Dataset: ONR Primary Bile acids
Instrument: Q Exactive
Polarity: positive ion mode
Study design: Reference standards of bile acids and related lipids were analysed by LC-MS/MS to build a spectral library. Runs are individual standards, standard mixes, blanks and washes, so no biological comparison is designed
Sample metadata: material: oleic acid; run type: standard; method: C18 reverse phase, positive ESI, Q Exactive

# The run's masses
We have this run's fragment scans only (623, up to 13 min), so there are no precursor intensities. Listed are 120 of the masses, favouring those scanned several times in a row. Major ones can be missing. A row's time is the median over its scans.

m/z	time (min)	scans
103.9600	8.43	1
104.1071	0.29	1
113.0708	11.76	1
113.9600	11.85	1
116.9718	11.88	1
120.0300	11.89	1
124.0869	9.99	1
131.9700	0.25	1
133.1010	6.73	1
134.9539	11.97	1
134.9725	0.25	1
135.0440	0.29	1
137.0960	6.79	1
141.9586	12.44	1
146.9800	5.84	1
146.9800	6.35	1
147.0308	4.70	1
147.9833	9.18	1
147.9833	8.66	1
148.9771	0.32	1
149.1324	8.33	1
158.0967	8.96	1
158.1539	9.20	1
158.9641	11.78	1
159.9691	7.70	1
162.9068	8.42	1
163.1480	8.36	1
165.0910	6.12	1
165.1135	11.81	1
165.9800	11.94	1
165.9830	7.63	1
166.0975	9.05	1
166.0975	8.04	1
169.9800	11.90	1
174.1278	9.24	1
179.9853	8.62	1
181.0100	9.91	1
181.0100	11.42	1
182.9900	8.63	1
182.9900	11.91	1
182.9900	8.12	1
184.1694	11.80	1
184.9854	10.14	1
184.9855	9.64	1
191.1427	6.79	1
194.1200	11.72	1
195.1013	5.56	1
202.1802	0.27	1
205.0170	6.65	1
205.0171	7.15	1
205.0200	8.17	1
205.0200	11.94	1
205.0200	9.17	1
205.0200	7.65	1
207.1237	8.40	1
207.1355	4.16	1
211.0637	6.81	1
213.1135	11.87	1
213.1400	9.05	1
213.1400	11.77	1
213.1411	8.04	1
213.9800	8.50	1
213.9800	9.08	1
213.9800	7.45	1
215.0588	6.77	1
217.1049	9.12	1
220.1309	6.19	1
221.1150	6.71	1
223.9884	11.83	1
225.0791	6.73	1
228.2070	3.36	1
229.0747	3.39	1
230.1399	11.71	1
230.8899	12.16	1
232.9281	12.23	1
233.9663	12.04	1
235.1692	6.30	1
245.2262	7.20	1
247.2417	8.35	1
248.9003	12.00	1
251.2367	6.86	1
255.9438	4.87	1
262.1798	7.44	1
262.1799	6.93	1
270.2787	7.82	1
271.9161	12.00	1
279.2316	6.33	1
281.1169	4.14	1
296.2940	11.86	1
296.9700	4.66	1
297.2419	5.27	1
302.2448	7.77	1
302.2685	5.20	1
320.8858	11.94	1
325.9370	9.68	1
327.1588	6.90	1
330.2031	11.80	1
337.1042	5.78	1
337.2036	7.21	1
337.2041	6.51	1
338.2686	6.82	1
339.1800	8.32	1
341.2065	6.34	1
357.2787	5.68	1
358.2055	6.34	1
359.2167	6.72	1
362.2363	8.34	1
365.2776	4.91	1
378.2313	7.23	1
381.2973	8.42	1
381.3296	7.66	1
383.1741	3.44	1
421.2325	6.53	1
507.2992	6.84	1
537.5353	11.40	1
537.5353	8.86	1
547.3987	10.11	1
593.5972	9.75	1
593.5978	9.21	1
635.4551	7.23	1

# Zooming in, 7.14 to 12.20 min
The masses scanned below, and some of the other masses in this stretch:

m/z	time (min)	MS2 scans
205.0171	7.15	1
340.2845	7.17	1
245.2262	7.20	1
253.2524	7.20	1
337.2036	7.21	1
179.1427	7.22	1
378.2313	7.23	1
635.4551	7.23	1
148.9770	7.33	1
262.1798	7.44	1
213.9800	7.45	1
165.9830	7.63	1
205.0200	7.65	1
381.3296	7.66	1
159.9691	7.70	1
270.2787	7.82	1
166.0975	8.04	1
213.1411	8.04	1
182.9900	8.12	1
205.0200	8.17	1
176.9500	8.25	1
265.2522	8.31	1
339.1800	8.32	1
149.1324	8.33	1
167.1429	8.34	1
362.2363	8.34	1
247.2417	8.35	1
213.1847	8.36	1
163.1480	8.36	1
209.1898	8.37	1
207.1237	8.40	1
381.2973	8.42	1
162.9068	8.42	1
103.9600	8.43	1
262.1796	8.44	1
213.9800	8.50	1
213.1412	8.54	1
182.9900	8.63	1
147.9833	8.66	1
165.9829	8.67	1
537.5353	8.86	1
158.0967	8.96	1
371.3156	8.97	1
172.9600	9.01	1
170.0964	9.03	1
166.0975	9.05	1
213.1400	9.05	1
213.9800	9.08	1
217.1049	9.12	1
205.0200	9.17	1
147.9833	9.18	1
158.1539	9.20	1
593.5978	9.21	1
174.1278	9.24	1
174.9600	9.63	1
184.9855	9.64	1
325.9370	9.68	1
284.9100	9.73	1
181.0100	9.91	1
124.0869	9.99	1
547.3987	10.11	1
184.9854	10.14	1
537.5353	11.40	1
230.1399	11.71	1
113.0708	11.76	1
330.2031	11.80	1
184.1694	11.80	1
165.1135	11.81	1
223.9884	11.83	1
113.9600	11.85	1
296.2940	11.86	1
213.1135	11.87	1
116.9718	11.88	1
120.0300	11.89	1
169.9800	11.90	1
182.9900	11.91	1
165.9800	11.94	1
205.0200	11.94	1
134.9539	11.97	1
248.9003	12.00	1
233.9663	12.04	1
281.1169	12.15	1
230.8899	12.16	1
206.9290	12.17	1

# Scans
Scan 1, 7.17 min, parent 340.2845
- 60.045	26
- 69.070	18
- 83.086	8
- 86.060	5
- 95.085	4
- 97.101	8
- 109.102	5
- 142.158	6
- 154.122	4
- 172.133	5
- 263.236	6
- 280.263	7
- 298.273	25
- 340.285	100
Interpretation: The ion is C20H38NO3+.
Fragment ions:
60.045 C2H6NO+
69.070 C5H9+
83.086 C6H11+
86.060 C4H8NO+
95.085 C7H11+
97.101 C7H13+
109.102 C8H13+
142.158 C9H20N+ (C11H18O3 lost)
154.122 C9H16NO+ (C11H22O2 lost)
172.133 C9H18NO2+ (C11H20O lost)
280.263 C18H34NO+ (C2H4O2 lost)
298.273 C18H36NO2+ (C2H2O lost)
340.285 C20H38NO3+ precursor

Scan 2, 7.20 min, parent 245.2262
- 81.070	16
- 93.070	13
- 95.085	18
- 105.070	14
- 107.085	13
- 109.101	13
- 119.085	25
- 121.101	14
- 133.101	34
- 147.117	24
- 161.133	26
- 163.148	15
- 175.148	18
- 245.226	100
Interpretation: The ion is C18H29+.
Fragment ions:
81.070 C6H9+ (C12H20 lost)
93.070 C7H9+ (C11H20 lost)
95.085 C7H11+ (C11H18 lost)
105.070 C8H9+ (C10H20 lost)
107.085 C8H11+ (C10H18 lost)
109.101 C8H13+ (C10H16 lost)
119.085 C9H11+ (C9H18 lost)
121.101 C9H13+ (C9H16 lost)
133.101 C10H13+ (C8H16 lost)
147.117 C11H15+ (C7H14 lost)
161.133 C12H17+ (C6H12 lost)
163.148 C12H19+ (C6H10 lost)
175.148 C13H19+ (C5H10 lost)
245.226 C18H29+ precursor

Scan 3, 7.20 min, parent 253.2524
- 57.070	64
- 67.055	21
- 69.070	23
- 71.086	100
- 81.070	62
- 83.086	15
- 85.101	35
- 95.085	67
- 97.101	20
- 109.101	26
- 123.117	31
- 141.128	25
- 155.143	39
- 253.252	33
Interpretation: The ion is C17H33O+. Class: Fatty Acyls.
Fragment ions:
57.070 C4H9+ (C13H24O lost)
67.055 C5H7+ (C12H26O lost)
69.070 C5H9+ (C12H24O lost)
71.086 C5H11+ (C12H22O lost)
81.070 C6H9+ (C11H24O lost)
83.086 C6H11+ (C11H22O lost)
85.101 C6H13+ (C11H20O lost)
95.085 C7H11+ (C10H22O lost)
97.101 C7H13+ (C10H20O lost)
109.101 C8H13+ (C9H20O lost)
123.117 C9H15+ (C8H18O lost)
141.128 C9H17O+ (C8H16 lost)
155.143 C10H19O+ (C7H14 lost)
253.252 C17H33O+ precursor

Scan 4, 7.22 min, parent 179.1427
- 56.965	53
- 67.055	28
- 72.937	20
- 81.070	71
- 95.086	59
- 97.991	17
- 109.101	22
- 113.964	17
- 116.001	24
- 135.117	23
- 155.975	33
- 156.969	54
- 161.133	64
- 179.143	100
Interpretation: The ion is C12H19O+.
Fragment ions:
67.055 C5H7+ (C7H12O lost)
81.070 C6H9+ (C6H10O lost)
95.086 C7H11+ (C5H8O lost)
109.101 C8H13+ (C4H6O lost)
135.117 C10H15+ (C2H4O lost)
161.133 C12H17+ (H2O lost)
179.143 C12H19O+ precursor

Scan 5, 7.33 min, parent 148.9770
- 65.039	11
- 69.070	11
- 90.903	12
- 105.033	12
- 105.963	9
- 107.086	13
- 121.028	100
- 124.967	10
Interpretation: Likely inorganic or metal-containing ion. A better scan would help confirm this.

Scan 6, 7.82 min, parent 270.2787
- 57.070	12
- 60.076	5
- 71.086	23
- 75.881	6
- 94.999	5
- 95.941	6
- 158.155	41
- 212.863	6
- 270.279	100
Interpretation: C17H36NO+; most likely C17H35NO as [M+H]+. No structure assigned.
Fragment ions:
57.070 C4H9+
71.086 C5H11+ (C12H25NO lost)
158.155 C9H20NO+ (C8H16 lost)
270.279 C17H36NO+ precursor
Structure candidates for C17H35NO [M+H]+, most likely first:
N,N-bis(2-ethylhexyl)formamide, CCCCC(CC)CN(C=O)CC(CC)CCCC, p=0.28
N,N-dioctylformamide, CCCCCCCCN(C=O)CCCCCCCC, p=0.06
N-octylnonanamide, CCCCCCCCNC(=O)CCCCCCCC, p=0.04
something else, p=0.62

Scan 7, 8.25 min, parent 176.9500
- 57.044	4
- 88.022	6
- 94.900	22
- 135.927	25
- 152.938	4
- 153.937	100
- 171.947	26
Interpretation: Likely inorganic or metal-containing ion.

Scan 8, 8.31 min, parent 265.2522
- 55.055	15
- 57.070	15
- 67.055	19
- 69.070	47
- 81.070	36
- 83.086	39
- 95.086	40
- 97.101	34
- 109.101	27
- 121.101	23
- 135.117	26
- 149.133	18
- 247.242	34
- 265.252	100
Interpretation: Lipid FA 18:1 (C18H34O2, [M+H-H2O]+), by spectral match. Double-bond position and branching are not determined. Compound class: fatty acid.
Fragment ions:
55.055 C4H7+
57.070 C4H9+
67.055 C5H7+ (C13H26O lost)
69.070 C5H9+ (C13H24O lost)
81.070 C6H9+ (C12H24O lost)
83.086 C6H11+ (C12H22O lost)
95.086 C7H11+ (C11H22O lost)
97.101 C7H13+ (C11H20O lost)
109.101 C8H13+ (C10H20O lost)
121.101 C9H13+ (C9H20O lost)
135.117 C10H15+ (C8H18O lost)
149.133 C11H17+ (C7H16O lost)
247.242 C18H31+ (H2O lost)
265.252 C18H33O+ precursor

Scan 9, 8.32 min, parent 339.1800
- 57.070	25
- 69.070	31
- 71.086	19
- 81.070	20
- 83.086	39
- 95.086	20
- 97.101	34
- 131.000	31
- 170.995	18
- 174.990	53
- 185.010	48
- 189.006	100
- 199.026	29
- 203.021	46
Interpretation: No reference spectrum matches. No confident formula.

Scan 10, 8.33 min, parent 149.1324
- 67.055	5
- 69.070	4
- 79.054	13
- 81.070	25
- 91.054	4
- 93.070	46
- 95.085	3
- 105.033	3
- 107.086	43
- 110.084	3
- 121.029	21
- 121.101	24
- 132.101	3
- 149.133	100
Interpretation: The ion is C11H17+.
Fragment ions:
67.055 C5H7+ (C6H10 lost)
69.070 C5H9+ (C6H8 lost)
79.054 C6H7+ (C5H10 lost)
81.070 C6H9+ (C5H8 lost)
91.054 C7H7+ (C4H10 lost)
93.070 C7H9+ (C4H8 lost)
95.085 C7H11+ (C4H6 lost)
107.086 C8H11+ (C3H6 lost)
121.101 C9H13+ (C2H4 lost)
149.133 C11H17+ precursor

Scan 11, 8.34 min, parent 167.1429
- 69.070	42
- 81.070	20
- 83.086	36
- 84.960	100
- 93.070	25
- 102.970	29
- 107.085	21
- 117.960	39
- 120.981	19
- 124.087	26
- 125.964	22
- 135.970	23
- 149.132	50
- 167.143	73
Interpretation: The ion is C11H19O+.

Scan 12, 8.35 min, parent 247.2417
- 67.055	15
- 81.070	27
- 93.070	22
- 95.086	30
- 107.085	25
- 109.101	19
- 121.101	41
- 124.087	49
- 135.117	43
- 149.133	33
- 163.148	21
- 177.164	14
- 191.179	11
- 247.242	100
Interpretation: Appears at about the same time as scan 8, and together they fit one molecule, C18H34O2, as [M+H-H2O]+ there and [M+H-2H2O]+ here. That would make the ion C18H31+.
Fragment ions:
67.055 C5H7+ (C13H24 lost)
81.070 C6H9+ (C12H22 lost)
93.070 C7H9+ (C11H22 lost)
95.086 C7H11+ (C11H20 lost)
107.085 C8H11+ (C10H20 lost)
109.101 C8H13+ (C10H18 lost)
121.101 C9H13+ (C9H18 lost)
135.117 C10H15+ (C8H16 lost)
149.133 C11H17+ (C7H14 lost)
163.148 C12H19+ (C6H12 lost)
177.164 C13H21+ (C5H10 lost)
191.179 C14H23+ (C4H8 lost)
247.242 C18H31+ precursor

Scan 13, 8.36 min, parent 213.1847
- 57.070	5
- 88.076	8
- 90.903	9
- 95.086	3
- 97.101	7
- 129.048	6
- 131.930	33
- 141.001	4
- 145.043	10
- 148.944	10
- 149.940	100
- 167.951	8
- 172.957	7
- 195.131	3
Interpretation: Likely inorganic or metal-containing ion.

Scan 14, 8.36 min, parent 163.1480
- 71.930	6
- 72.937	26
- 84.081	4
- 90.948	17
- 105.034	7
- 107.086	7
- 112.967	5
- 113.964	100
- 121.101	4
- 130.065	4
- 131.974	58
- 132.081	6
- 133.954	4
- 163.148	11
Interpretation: Ion formula probably C12H19+. May be an in-source fragment. Much of the strong signal is not assigned to this ion.

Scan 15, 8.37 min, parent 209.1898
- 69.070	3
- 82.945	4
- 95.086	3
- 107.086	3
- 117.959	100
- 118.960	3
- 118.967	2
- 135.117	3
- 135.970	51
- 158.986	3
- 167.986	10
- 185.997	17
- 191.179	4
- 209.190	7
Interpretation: Likely inorganic or metal-containing ion.

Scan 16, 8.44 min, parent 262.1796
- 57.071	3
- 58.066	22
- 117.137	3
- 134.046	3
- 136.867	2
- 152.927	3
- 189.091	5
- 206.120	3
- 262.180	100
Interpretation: The ion is C16H24NO2+.
Fragment ions:
57.071 C4H9+
58.066 C3H8N+
189.091 C12H13O2+ (C4H11N lost)
262.180 C16H24NO2+ precursor

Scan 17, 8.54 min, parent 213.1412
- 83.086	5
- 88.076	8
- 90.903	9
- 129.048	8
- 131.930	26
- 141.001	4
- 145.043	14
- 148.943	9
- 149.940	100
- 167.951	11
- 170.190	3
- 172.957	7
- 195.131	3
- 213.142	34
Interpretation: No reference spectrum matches. No confident formula.

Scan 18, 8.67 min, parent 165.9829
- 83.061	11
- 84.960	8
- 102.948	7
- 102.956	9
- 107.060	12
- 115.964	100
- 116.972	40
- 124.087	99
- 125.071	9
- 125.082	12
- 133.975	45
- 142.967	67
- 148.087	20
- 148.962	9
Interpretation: Likely inorganic or metal-containing ion.

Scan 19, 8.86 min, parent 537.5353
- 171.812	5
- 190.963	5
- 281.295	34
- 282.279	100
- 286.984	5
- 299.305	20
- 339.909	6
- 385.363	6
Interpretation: Likely N-[2-(hexadecanoylamino)ethyl]hexadecanamide, CCCCCCCCCCCCCCCC(=O)NCCNC(=O)CCCCCCCCCCCCCCC or a close isomer (C34H68N2O2, [M+H]+). Class: Fatty Acyls.
Fragment ions:
281.295 C18H37N2+
282.279 C18H36NO+
299.305 C18H39N2O+

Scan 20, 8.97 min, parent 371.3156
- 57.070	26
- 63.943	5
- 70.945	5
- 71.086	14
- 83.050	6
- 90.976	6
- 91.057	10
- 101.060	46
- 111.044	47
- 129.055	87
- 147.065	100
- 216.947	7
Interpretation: Neutral formula C22H42O4 ([M+H]+); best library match Di(2-ethylhexyl) adipate, SMILES CCCCC(CC)COC(=O)CCCCC(=O)OCC(CC)CCCC. Class: Lipids and lipid-like molecules / Fatty Acyls.
Fragment ions:
57.070 C4H9+ (piece *CCCC)
71.086 C5H11+
101.060 C5H9O2+
111.044 C6H7O2+
129.055 C6H9O3+
147.065 C6H11O4+

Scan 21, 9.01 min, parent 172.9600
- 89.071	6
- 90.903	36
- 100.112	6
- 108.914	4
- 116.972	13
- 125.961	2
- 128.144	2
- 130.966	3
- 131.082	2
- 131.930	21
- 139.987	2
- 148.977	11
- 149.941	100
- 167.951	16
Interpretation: Likely inorganic or metal-containing ion.

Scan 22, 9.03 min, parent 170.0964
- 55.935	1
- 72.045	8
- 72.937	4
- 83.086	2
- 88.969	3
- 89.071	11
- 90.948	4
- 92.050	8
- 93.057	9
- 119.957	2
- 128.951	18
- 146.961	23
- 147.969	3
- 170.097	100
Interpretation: The ion is C12H12N+.

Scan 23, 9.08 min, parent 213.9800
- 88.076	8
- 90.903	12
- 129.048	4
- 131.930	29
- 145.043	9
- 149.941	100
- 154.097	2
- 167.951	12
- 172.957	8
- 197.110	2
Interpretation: Likely inorganic or metal-containing ion.

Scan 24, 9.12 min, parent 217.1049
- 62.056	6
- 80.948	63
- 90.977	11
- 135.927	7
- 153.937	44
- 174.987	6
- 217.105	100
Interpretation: Likely inorganic or metal-containing ion.

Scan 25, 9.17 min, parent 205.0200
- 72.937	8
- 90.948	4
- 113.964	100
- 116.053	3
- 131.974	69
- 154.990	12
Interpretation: Likely inorganic or metal-containing ion.

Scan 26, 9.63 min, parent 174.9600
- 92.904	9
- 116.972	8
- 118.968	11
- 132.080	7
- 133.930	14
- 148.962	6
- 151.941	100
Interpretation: Likely inorganic or metal-containing ion.

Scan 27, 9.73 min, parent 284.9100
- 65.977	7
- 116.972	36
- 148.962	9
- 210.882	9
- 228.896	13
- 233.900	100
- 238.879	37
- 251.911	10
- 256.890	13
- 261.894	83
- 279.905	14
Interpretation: Likely inorganic or metal-containing ion.

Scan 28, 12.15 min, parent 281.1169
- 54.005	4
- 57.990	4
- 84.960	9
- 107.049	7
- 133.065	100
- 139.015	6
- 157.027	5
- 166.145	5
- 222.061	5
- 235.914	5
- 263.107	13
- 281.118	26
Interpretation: Ion formula probably C18H17O3+. Another ion of the same compound would help confirm this.
Fragment ions:
107.049 C7H7O+ (C11H10O2 lost)
133.065 C9H9O+ (C9H8O2 lost)
263.107 C18H15O2+ (H2O lost)
281.118 C18H17O3+ precursor

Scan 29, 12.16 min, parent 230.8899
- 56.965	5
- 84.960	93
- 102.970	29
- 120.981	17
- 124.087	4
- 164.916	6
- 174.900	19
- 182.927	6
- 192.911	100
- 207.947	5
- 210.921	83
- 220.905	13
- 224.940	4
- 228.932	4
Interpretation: Likely inorganic or metal-containing ion.

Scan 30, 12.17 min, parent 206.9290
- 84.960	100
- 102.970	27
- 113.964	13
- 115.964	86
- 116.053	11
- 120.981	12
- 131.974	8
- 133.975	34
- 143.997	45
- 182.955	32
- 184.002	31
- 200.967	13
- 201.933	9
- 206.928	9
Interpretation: Likely inorganic or metal-containing ion.

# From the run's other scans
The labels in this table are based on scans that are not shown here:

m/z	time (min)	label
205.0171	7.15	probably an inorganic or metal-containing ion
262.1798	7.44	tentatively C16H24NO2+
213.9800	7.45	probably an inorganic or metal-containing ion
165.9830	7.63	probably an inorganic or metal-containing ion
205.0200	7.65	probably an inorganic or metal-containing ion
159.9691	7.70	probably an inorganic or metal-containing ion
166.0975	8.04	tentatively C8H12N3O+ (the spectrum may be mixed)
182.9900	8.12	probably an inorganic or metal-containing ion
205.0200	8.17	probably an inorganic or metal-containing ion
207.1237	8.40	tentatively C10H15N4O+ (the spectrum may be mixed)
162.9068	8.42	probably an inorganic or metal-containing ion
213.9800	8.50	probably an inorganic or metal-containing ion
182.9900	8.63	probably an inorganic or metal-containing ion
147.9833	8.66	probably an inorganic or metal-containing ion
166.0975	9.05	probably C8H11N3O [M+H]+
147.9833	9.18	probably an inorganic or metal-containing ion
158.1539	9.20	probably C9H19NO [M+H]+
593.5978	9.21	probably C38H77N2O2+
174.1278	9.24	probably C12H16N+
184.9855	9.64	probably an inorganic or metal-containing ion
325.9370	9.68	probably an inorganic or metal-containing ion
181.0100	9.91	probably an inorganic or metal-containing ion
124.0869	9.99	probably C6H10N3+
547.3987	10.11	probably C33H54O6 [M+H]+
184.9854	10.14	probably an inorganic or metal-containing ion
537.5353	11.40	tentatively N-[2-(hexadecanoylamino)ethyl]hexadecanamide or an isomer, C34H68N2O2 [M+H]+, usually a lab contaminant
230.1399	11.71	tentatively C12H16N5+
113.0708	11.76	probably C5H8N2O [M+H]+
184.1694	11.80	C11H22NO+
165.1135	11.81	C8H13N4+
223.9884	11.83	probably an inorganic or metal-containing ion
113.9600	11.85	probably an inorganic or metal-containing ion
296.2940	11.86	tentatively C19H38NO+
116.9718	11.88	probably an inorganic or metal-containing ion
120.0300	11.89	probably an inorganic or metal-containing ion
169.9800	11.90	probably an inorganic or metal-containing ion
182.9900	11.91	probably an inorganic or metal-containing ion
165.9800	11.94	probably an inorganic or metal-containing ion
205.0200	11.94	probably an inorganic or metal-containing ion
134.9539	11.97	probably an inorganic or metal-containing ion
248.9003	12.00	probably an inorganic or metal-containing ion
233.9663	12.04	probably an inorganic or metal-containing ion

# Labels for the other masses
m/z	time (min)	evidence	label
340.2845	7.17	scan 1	C20H38NO3+
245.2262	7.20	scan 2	C18H29+
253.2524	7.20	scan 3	C17H33O+
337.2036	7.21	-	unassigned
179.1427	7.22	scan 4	C12H19O+
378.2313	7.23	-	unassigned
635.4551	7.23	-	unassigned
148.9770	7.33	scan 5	probably an inorganic or metal-containing ion
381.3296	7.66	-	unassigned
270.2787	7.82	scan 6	probably C17H35NO [M+H]+
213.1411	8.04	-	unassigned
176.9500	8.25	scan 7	probably an inorganic or metal-containing ion
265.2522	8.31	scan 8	putatively FA 18:1, C18H34O2 [M+H-H2O]+
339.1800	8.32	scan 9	unassigned
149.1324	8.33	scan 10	C11H17+
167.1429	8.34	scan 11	probably C11H19O+
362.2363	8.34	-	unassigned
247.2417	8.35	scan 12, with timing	probably [M+H-2H2O]+ of the molecule that gives 265.2522 (putatively FA 18:1)
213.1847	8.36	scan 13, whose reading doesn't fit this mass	unassigned
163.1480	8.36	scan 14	tentatively C12H19+ (the spectrum may be mixed)
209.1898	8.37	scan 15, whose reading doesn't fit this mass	unassigned
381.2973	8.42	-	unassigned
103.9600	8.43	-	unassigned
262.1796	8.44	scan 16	C16H24NO2+
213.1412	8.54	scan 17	unassigned
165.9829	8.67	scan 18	probably an inorganic or metal-containing ion
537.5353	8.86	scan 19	likely N-[2-(hexadecanoylamino)ethyl]hexadecanamide or an isomer, C34H68N2O2 [M+H]+, usually a lab contaminant
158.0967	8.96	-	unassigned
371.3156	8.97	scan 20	putatively Di(2-ethylhexyl) adipate, C22H42O4 [M+H]+, usually a lab contaminant
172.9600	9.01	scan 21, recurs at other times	probably an inorganic or metal-containing ion (perhaps background, or a peak's tail)
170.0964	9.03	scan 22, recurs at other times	probably C12H12N+ (perhaps background, or a peak's tail)
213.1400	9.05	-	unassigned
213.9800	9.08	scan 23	probably an inorganic or metal-containing ion
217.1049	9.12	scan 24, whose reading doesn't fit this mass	unassigned
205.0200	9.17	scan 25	probably an inorganic or metal-containing ion
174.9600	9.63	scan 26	probably an inorganic or metal-containing ion
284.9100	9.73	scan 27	probably an inorganic or metal-containing ion
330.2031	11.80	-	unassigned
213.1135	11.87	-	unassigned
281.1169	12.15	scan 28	tentatively C18H17O3+
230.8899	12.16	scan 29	probably an inorganic or metal-containing ion
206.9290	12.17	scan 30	probably an inorganic or metal-containing ion

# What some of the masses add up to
- At 8.31 min, 2 masses probably come from one molecule, putatively FA 18:1 (C18H34O2): 265.2522 [M+H-H2O]+ and 247.2417 [M+H-2H2O]+.